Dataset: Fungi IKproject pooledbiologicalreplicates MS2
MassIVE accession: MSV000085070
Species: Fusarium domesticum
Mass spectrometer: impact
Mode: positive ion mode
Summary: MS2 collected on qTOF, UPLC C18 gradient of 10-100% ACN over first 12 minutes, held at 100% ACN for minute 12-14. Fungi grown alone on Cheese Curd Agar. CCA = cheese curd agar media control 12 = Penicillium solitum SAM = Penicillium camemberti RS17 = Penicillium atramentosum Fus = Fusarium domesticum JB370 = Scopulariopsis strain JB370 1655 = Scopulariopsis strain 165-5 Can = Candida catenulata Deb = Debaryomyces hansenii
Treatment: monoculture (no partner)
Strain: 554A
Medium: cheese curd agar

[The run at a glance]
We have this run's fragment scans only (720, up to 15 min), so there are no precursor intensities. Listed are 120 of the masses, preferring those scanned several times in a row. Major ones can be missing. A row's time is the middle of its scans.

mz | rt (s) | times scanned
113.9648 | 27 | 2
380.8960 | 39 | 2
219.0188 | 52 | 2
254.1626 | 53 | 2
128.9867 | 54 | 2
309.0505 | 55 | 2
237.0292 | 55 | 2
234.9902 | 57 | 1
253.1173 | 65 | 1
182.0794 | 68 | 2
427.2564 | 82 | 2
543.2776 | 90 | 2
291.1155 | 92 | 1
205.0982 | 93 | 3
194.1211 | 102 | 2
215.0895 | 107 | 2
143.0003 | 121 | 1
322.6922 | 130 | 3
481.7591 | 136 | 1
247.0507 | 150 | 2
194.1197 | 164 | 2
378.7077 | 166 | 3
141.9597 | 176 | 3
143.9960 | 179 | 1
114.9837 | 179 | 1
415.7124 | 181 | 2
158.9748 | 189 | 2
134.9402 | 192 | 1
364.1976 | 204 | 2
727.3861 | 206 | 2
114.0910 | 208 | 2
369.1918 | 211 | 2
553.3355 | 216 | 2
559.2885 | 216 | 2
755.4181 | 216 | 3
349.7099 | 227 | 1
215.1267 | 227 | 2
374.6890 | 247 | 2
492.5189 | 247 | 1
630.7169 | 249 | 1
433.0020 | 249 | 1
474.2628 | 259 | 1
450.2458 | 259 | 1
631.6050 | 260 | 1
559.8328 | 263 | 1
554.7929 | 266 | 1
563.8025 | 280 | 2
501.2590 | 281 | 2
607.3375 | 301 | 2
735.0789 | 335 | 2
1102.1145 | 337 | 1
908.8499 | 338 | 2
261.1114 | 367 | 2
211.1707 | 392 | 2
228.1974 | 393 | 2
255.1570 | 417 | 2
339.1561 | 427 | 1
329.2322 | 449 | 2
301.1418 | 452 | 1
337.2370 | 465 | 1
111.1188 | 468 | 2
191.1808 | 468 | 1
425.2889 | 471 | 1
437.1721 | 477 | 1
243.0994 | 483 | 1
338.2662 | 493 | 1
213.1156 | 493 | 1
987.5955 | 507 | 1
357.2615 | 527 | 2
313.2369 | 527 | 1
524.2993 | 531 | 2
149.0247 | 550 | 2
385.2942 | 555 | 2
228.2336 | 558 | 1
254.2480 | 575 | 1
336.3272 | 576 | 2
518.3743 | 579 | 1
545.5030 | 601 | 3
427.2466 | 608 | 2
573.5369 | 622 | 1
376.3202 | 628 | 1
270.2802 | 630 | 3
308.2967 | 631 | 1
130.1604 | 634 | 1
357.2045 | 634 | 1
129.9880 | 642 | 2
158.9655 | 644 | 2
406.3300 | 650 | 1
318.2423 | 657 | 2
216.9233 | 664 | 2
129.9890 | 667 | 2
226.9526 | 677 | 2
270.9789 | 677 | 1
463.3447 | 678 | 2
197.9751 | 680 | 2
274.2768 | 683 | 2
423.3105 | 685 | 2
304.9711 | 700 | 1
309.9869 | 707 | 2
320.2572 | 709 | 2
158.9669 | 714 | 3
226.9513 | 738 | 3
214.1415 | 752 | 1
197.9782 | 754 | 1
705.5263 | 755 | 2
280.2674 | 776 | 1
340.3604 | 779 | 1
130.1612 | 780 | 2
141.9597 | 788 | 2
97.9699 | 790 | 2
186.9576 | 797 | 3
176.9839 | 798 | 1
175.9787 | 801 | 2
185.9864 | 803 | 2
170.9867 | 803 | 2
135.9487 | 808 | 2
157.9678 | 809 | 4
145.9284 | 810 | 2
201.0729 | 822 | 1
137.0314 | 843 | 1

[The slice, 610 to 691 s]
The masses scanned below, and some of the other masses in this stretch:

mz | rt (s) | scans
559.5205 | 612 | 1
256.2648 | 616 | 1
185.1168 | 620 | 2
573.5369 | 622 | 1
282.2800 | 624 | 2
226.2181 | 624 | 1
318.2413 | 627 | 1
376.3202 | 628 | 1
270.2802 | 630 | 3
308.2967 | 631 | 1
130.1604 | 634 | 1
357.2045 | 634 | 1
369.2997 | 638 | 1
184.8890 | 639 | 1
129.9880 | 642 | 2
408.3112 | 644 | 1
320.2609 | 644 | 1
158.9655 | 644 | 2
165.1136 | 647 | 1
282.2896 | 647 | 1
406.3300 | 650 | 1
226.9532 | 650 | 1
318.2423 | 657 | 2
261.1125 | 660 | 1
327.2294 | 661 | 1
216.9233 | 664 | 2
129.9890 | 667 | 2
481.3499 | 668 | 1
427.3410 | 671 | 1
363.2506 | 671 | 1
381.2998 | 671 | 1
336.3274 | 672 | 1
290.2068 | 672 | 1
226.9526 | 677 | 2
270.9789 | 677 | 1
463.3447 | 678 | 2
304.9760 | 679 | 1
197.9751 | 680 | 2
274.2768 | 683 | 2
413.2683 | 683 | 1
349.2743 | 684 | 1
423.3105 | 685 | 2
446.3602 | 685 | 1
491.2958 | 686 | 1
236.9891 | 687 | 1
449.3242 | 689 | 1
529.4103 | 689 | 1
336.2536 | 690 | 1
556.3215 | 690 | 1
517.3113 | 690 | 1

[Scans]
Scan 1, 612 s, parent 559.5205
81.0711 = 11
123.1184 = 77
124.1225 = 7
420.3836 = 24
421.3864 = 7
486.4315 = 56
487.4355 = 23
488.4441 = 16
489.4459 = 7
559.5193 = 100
Ranked ion formulas (unconfirmed): C36H67N2O2+, score 0.90. Top candidate: [M+H]+ of C36H66N2O2. Assuming C36H67N2O2+: assigned product ions: 486.4315 C32H56NO2+, 420.3836 C27H50NO2+, 123.1184 C9H15+, 81.0711 C6H9+. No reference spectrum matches.

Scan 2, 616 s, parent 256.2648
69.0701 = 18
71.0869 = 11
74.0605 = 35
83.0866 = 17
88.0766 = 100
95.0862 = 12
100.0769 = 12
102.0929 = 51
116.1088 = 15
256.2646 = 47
Formula C16H33NO, ion [M+H]+. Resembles Palmitamide (CCCCCCCCCCCCCCCC(N)=O) but not peak for peak; possibly an isomer. Shorthand FA 16:0 amide. Chain, branch and double-bond positions are not determined.
Assigned peaks:
- m/z 256.2646 precursor
- m/z 102.0929 C5H12NO+ loss of C11H22
- m/z 100.0769 C5H10NO+ loss of C11H24
- m/z 95.0862 C7H11+
- m/z 88.0766 C4H10NO+ loss of C12H24
- m/z 83.0866 C6H11+ loss of C10H23NO
- m/z 74.0605 C3H8NO+ loss of C13H26
- m/z 71.0869 C5H11+ loss of C11H23NO
- m/z 69.0701 C5H9+ loss of C11H25NO

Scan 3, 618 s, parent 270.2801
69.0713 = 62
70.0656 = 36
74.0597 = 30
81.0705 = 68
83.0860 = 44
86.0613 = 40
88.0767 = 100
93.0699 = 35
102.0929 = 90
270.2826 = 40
C17H36NO+; most likely C17H35NO as [M+H]+. No structure assigned.
Possible structures for C17H35NO [M+H]+ (probability):
- 0.17 Heptadecanamide, CCCCCCCCCCCCCCCCC(N)=O
- 0.83 not listed
Assigned peaks:
- m/z 270.2826 precursor
- m/z 102.0929 C5H12NO+ loss of C12H24
- m/z 93.0699 C7H9+
- m/z 88.0767 C4H10NO+ loss of C13H26
- m/z 86.0613 C4H8NO+ loss of C13H28
- m/z 83.0860 C6H11+ loss of C11H25NO
- m/z 81.0705 C6H9+
- m/z 74.0597 C3H8NO+ loss of C14H28
- m/z 70.0656 C4H8N+
- m/z 69.0713 C5H9+

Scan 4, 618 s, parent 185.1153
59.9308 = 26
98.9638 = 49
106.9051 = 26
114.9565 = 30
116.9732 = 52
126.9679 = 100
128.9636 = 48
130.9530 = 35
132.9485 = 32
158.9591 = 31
Formula: undetermined. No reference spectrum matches.

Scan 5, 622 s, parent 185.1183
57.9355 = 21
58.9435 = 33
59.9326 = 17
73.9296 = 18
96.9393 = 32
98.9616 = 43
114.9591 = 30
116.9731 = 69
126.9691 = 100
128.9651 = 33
Formula: undetermined. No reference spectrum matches.

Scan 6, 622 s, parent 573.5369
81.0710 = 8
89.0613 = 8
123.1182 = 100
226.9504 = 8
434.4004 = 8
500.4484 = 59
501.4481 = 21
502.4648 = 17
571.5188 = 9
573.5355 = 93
Ranked ion formulas (unconfirmed): C37H69N2O2+, score 0.64. Top candidate: [M+H]+ of C37H68N2O2. Assuming C37H69N2O2+: assigned ions: 502.4648 C33H60NO2+, 500.4484 C33H58NO2+, 434.4004 C28H52NO2+, 123.1182 C9H15+, 81.0710 C6H9+. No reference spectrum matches.

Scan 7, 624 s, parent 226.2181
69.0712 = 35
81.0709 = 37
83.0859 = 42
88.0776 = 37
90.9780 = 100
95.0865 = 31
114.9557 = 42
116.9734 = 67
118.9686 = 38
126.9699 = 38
Tentative composition C14H28NO+. This spectrum alone may not be enough to confirm it. Much of the strong signal is not assigned to this ion.

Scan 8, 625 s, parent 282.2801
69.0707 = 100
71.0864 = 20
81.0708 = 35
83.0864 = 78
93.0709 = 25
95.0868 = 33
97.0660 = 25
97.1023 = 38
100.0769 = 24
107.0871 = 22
A weak lead: FA 18:1 amide, C18H35NO, [M+H]+.
Assigned peaks:
- m/z 107.0871 C8H11+
- m/z 100.0769 C5H10NO+ loss of C13H26
- m/z 97.1023 C7H13+ loss of C11H23NO
- m/z 97.0660 C6H9O+ loss of C12H27N
- m/z 95.0868 C7H11+ loss of C11H25NO
- m/z 93.0709 C7H9+
- m/z 83.0864 C6H11+ loss of C12H25NO
- m/z 81.0708 C6H9+
- m/z 71.0864 C5H11+
- m/z 69.0707 C5H9+

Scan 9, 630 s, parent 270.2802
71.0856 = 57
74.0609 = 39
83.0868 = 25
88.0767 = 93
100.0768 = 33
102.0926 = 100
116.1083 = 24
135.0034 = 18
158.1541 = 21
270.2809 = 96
C17H36NO+; most likely C17H35NO as [M+H]+. No structure assigned.
Possible structures for C17H35NO [M+H]+ (probability):
- 0.28 Heptadecanamide, CCCCCCCCCCCCCCCCC(N)=O
- 0.72 not listed
Assigned peaks:
- m/z 270.2809 precursor
- m/z 158.1541 C9H20NO+ loss of C8H16
- m/z 116.1083 C6H14NO+ loss of C11H22
- m/z 102.0926 C5H12NO+ loss of C12H24
- m/z 100.0768 C5H10NO+ loss of C12H26
- m/z 88.0767 C4H10NO+ loss of C13H26
- m/z 83.0868 C6H11+ loss of C11H25NO
- m/z 74.0609 C3H8NO+ loss of C14H28
- m/z 71.0856 C5H11+ loss of C12H25NO

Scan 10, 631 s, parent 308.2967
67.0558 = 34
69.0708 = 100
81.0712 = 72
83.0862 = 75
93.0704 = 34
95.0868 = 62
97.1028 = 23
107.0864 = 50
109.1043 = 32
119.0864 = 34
Tentative composition C20H38NO+. This spectrum alone may not be enough to confirm it.
Assigned peaks:
- m/z 119.0864 C9H11+
- m/z 107.0864 C8H11+
- m/z 95.0868 C7H11+
- m/z 93.0704 C7H9+
- m/z 83.0862 C6H11+
- m/z 81.0712 C6H9+
- m/z 69.0708 C5H9+

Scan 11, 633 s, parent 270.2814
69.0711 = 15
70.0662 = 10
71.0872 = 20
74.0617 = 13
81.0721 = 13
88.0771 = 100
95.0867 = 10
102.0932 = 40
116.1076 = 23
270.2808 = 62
C17H36NO+; most likely C17H35NO as [M+H]+. No structure assigned. This scan alone may not settle the call.
Possible structures for C17H35NO [M+H]+ (probability):
- 0.22 Heptadecanamide, CCCCCCCCCCCCCCCCC(N)=O
- 0.78 not listed
Assigned peaks:
- m/z 270.2808 precursor
- m/z 116.1076 C6H14NO+ loss of C11H22
- m/z 95.0867 C7H11+
- m/z 88.0771 C4H10NO+ loss of C13H26
- m/z 70.0662 C4H8N+
- m/z 69.0711 C5H9+

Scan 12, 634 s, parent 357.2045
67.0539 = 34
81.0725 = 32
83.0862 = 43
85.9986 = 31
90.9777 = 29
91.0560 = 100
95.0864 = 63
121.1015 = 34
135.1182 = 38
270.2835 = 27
Low-mass fragments fit 135.1182 C10H15+, 121.1015 C9H13+, 95.0864 C7H11+, 83.0862 C6H11+. Formula: undetermined. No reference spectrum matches.

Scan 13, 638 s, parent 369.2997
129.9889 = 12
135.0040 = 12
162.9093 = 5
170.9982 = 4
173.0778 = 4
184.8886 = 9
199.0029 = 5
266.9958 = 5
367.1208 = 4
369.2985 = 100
Formula: undetermined. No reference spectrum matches.

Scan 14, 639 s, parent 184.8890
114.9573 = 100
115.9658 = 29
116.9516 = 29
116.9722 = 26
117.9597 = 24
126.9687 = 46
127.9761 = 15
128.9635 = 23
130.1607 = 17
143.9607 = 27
Formula: undetermined. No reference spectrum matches.

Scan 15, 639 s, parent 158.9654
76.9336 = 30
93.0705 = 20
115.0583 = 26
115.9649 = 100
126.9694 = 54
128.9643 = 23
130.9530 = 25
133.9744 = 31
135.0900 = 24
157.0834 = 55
Formula: undetermined. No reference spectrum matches.

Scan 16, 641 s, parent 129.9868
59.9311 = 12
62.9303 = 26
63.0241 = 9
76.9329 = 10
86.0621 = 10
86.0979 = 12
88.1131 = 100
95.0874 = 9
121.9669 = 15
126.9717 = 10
Formula: undetermined. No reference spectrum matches.

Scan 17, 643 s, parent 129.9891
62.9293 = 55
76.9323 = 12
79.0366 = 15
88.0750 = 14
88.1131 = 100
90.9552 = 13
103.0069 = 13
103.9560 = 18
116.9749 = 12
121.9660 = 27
Formula: undetermined. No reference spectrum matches.

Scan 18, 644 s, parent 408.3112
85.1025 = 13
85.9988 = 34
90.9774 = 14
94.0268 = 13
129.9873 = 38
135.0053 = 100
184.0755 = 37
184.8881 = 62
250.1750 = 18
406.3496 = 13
Low-mass fragments fit 85.1025 C6H13+. Formula: undetermined. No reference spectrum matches.

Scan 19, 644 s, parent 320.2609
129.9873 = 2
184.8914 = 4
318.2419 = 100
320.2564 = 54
Ranked ion formulas (unconfirmed): C20H34NO2+, score 0.36. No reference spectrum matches.

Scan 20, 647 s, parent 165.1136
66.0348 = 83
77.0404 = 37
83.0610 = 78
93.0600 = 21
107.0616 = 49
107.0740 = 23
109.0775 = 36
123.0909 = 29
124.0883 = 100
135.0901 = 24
Tentative composition C8H13N4+.
Assigned peaks:
- m/z 124.0883 C6H10N3+ loss of C2H3N
- m/z 123.0909 C7H11N2+ loss of CH2N2
- m/z 109.0775 C6H9N2+ loss of C2H4N2
- m/z 107.0740 C7H9N+•
- m/z 107.0616 C6H7N2+ loss of C2H6N2
- m/z 83.0610 C4H7N2+ loss of C4H6N2
- m/z 66.0348 C4H4N+ loss of C4H9N3

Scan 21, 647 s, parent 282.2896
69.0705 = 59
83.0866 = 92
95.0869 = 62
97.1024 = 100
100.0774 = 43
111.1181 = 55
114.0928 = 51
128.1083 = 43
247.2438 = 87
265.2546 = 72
Low-mass fragments fit 111.1181 C8H15+, 97.1024 C7H13+, 95.0869 C7H11+, 83.0866 C6H11+, 69.0705 C5H9+. Formula: undetermined. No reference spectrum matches.

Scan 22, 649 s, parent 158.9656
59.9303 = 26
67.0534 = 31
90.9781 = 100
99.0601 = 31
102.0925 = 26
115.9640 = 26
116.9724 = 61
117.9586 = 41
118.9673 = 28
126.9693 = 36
Formula: undetermined. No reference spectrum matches.

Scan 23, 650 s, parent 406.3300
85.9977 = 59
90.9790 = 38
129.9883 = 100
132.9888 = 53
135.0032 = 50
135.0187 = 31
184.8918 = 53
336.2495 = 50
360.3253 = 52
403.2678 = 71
Mass differences fit CH2O2 to 360.3253. Formula: undetermined. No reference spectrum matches.

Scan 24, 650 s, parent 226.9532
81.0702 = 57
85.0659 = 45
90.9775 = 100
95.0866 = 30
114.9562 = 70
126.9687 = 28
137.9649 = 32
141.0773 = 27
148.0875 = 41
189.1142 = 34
Formula: undetermined. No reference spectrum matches.

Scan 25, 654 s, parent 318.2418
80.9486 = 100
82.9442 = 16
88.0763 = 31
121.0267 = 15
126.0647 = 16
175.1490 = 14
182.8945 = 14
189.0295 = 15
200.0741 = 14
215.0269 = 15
Tentative composition C20H32NO2+. This scan alone may not settle the call. Much of the strong signal is not assigned to this ion.

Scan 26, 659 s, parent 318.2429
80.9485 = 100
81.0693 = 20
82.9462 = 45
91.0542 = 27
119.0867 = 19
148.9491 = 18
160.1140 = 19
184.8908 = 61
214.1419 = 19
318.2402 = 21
Tentative composition C20H32NO2+. Much of the strong signal is not assigned to this ion.

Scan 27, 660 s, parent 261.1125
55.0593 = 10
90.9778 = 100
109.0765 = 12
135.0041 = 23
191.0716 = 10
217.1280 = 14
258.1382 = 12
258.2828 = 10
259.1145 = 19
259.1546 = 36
Low-mass fragments fit 109.0765 C6H9N2+. Formula: undetermined. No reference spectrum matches.

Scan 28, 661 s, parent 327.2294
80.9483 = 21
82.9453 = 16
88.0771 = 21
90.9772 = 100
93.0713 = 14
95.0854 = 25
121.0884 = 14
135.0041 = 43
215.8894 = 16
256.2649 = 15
Low-mass fragments fit 95.0854 C7H11+, 93.0713 C7H9+, 88.0771 C4H10NO+. Formula: undetermined. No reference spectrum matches.

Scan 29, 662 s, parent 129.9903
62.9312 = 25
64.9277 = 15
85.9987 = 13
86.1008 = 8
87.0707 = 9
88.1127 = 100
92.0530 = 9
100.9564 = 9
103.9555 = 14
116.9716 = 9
Formula: undetermined. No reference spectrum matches.

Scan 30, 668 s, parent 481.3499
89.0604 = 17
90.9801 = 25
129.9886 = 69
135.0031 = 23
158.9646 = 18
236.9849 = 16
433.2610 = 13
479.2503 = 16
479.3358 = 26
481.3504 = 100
Low-mass fragments fit 89.0604 C4H9O2+. Possible markers: 89.0604 (polyethylene glycol unit). Formula: undetermined. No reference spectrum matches.

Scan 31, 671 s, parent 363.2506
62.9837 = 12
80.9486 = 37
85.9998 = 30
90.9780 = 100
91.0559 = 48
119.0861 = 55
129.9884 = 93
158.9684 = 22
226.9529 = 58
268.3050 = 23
Low-mass fragments fit 119.0861 C9H11+. Formula: undetermined. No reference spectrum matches.

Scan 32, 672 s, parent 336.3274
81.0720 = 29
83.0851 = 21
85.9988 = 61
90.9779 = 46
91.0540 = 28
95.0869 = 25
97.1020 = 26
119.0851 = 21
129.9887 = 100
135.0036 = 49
Low-mass fragments fit 97.1020 C7H13+, 95.0869 C7H11+, 83.0851 C6H11+. Formula: undetermined. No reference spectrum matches.

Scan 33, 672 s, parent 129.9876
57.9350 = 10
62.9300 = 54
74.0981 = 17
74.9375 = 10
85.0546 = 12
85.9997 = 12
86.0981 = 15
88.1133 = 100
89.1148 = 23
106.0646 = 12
Formula: undetermined. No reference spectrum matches.

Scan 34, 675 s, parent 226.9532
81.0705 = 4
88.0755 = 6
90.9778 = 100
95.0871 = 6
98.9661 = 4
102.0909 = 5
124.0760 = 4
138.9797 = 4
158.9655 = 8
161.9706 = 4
Formula: undetermined. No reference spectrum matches.

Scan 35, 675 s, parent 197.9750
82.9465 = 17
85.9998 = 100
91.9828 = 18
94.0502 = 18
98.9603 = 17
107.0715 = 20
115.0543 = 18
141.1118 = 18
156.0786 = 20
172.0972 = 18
Formula: undetermined. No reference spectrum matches.

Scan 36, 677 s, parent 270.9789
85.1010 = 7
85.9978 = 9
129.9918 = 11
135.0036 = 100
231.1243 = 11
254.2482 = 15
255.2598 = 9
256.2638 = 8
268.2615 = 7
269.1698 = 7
Formula: undetermined. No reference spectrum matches.

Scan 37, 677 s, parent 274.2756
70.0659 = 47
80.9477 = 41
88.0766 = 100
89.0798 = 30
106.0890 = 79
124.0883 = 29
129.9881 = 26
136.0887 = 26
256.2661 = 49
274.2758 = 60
[M+H]+ of C16H35NO2; a weak lead is Lauryldiethanolamine, CCCCCCCCCCCCN(CCO)CCO or something close to it. Much of the strong signal is not assigned to this ion.

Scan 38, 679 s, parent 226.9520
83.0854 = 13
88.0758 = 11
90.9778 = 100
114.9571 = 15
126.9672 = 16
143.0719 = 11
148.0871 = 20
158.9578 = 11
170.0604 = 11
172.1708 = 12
Formula: undetermined. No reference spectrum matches.

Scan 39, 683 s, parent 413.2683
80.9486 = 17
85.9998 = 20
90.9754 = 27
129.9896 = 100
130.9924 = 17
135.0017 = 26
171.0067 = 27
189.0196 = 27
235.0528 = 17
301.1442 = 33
Tentative composition C24H38NaO4+. This scan alone may not settle the call. Much of the strong signal is not assigned to this ion.

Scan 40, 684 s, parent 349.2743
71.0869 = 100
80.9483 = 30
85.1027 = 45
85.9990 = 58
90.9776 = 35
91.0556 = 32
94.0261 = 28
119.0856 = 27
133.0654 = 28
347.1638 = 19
Ion formula C22H37O3+; adduct and structure open.
Assigned peaks:
- m/z 133.0654 C9H9O+
- m/z 119.0856 C9H11+
- m/z 91.0556 C7H7+
- m/z 85.1027 C6H13+
- m/z 71.0869 C5H11+

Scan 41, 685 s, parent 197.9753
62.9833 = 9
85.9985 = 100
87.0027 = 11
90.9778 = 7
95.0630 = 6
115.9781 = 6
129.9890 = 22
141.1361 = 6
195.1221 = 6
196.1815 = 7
Formula: undetermined. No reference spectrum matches.

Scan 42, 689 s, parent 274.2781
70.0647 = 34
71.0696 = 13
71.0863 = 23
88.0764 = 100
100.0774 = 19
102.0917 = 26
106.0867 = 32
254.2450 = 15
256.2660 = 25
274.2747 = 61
Low-mass fragments fit 71.0863 C5H11+, 70.0647 C4H8N+. Possible markers: 70.0647 (proline immonium). Formula: undetermined. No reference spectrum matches.

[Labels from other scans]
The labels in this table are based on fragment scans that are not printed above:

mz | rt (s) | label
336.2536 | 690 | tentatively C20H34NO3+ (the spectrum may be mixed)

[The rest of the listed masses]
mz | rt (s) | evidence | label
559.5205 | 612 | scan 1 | unknown
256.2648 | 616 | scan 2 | tentatively Palmitamide or an isomer, C16H33NO [M+H]+, usually a lab contaminant
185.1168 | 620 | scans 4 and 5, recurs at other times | unknown (perhaps background, or a peak's tail)
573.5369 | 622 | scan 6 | unknown
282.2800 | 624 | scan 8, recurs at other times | tentatively FA 18:1 amide, C18H35NO [M+H]+, usually a lab contaminant (perhaps background, or a peak's tail)
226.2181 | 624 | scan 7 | tentatively C14H28NO+ (the spectrum may be mixed)
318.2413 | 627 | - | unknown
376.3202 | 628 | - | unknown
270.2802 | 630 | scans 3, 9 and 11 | probably C17H35NO [M+H]+
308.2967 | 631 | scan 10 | tentatively C20H38NO+
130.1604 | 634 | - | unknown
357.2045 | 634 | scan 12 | unknown
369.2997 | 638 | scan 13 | unknown
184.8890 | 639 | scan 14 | unknown
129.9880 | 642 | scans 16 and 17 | unknown
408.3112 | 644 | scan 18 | unknown
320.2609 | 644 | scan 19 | unknown
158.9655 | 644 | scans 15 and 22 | unknown
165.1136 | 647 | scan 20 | tentatively C8H13N4+
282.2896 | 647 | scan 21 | unknown
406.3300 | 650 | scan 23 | unknown
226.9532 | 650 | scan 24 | unknown
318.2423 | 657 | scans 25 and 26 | tentatively C20H32NO2+ (the spectrum may be mixed)
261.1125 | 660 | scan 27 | unknown
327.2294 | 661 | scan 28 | unknown
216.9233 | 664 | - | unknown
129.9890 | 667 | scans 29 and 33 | unknown
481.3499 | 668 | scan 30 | unknown
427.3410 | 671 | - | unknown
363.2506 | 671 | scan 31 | unknown
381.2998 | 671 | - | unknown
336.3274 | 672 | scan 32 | unknown
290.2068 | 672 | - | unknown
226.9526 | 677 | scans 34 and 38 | unknown
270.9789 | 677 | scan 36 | unknown
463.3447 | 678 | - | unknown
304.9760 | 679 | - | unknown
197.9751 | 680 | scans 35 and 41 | unknown
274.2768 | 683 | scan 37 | tentatively Lauryldiethanolamine or an isomer, C16H35NO2 [M+H]+ (the spectrum may be mixed), usually a lab contaminant
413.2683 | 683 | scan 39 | tentatively C24H38NaO4+ (the spectrum may be mixed)
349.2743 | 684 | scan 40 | C22H37O3+
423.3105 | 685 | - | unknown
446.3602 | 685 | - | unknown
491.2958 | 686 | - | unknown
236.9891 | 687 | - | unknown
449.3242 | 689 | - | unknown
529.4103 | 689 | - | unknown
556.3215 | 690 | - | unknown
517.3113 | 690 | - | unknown